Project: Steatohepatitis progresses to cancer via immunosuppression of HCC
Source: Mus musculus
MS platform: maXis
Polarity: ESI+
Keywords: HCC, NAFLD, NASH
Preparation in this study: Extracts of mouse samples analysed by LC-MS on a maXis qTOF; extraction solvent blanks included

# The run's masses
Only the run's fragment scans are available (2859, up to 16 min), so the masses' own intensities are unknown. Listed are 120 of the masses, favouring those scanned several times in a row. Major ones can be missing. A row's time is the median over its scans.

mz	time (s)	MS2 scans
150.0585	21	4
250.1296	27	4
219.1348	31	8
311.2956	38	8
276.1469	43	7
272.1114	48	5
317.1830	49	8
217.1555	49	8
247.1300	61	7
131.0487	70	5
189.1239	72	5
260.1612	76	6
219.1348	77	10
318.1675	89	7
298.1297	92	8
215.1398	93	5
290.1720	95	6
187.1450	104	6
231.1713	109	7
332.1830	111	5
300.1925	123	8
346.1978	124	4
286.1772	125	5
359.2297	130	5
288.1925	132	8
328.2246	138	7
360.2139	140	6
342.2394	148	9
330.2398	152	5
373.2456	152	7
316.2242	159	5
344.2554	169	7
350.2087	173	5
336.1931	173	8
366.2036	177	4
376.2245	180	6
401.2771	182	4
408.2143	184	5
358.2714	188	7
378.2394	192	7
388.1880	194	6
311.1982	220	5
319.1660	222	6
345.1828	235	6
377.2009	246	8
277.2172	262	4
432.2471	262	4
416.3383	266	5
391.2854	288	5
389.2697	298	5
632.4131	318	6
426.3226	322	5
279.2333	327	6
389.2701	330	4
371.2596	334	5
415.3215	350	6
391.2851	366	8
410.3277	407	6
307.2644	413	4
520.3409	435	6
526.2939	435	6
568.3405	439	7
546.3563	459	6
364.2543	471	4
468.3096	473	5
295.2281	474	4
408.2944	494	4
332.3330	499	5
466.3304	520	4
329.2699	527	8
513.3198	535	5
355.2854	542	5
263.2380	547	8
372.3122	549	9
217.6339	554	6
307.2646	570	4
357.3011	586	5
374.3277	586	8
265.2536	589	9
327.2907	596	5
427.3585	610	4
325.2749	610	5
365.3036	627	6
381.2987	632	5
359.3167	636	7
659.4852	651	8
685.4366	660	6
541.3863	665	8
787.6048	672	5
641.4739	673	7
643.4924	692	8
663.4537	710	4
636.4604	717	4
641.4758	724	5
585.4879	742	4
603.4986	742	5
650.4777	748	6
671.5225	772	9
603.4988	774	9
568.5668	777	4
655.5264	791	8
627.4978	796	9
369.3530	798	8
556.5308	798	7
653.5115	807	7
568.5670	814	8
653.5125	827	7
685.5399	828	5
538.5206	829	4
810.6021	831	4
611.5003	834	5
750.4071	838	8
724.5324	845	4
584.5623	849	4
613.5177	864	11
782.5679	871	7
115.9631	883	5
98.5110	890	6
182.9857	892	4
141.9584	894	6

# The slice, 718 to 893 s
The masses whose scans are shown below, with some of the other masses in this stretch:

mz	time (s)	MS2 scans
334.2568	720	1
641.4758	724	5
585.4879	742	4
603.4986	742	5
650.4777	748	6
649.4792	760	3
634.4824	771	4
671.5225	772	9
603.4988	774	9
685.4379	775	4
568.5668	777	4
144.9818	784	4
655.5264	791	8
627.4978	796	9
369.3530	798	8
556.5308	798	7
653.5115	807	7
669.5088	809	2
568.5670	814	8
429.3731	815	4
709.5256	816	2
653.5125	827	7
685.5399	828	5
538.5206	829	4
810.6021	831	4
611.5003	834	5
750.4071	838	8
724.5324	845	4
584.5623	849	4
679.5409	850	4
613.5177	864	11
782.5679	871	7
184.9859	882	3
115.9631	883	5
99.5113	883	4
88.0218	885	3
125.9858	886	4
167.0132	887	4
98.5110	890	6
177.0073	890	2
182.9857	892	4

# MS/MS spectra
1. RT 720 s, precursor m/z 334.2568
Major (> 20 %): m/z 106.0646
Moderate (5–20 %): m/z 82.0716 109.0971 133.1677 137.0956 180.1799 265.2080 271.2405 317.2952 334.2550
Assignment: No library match. Formula: undetermined. Fragments with one fitting formula: 106.0646 C7H8N+.

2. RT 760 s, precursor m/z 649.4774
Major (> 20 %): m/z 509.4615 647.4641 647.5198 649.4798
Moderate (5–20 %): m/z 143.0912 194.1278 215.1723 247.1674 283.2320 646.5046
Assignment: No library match. Formula: undetermined.

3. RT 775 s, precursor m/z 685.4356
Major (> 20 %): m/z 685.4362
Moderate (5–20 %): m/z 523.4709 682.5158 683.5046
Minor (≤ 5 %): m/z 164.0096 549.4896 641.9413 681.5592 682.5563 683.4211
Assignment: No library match. Formula: undetermined.

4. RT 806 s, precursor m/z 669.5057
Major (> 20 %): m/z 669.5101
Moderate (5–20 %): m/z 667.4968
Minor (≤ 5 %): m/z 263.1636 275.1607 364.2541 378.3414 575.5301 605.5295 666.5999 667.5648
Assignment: Ion formula probably C42H69O6+. A better scan would help confirm this.

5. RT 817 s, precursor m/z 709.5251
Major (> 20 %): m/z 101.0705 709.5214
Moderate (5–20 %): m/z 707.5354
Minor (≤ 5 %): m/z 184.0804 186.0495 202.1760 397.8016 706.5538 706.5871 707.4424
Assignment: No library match. Formula: undetermined. Fragments with one fitting formula: 101.0705 C4H9N2O+.

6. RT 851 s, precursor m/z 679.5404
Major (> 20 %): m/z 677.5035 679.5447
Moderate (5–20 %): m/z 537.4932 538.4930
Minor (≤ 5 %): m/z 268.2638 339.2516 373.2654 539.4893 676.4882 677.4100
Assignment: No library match. Formula: undetermined.

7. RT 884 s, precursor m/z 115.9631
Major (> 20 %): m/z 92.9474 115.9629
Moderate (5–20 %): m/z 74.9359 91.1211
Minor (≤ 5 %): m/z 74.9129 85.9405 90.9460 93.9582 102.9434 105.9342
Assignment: Reads as inorganic or metal-containing ion. A better scan would help confirm this.

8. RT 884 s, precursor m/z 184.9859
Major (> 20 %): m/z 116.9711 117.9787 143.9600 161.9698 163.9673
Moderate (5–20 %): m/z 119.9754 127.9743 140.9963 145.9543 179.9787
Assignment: Reads as inorganic or metal-containing ion.

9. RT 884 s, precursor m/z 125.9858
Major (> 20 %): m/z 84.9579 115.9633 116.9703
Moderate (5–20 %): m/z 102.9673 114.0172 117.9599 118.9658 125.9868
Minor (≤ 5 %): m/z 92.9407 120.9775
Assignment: Reads as inorganic or metal-containing ion.

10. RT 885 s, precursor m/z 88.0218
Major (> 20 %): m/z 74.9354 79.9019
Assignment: Ion formula probably C3H6NS+. A better scan would help confirm this.

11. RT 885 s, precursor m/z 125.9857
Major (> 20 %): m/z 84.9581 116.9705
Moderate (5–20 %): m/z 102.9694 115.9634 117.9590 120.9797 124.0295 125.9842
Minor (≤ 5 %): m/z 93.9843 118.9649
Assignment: Reads as inorganic or metal-containing ion.

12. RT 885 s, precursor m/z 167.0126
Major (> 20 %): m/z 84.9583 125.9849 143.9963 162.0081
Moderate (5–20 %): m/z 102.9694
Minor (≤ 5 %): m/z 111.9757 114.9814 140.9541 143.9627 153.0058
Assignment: Reads as inorganic or metal-containing ion.

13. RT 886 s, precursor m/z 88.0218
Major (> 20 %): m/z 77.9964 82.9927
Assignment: Ion formula probably C3H6NS+. A better scan would help confirm this.

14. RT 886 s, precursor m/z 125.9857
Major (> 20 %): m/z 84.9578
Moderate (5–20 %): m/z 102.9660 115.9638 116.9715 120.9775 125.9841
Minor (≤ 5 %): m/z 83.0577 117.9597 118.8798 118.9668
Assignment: Reads as inorganic or metal-containing ion.

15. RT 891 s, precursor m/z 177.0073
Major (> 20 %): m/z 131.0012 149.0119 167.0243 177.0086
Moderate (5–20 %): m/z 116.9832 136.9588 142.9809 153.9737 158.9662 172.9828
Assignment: Reads as metal adduct ion.

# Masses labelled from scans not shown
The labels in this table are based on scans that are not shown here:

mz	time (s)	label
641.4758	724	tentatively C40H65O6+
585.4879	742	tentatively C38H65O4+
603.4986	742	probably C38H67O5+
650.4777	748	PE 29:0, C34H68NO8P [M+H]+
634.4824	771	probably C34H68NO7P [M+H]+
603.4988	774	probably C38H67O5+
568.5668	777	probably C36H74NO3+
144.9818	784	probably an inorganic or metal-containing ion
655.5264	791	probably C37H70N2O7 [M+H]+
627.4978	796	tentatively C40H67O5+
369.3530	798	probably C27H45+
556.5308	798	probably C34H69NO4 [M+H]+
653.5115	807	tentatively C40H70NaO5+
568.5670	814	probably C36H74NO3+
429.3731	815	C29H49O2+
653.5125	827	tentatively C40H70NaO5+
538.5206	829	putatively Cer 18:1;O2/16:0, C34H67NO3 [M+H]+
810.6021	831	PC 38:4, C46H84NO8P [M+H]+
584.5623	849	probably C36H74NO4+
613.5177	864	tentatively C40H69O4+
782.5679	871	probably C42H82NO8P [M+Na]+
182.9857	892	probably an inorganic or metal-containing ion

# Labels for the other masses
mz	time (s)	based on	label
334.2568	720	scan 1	unassigned
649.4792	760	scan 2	unassigned
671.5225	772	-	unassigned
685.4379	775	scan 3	unassigned
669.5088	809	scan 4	tentatively C42H69O6+
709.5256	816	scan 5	unassigned
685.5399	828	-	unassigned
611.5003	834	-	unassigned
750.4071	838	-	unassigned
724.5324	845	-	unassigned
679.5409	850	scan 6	unassigned
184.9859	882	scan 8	probably an inorganic or metal-containing ion
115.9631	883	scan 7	probably an inorganic or metal-containing ion
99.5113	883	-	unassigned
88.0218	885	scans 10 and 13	tentatively C3H6NS+
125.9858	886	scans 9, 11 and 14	probably an inorganic or metal-containing ion
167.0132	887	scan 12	probably an inorganic or metal-containing ion
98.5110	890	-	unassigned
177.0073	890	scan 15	probably a metal adduct ion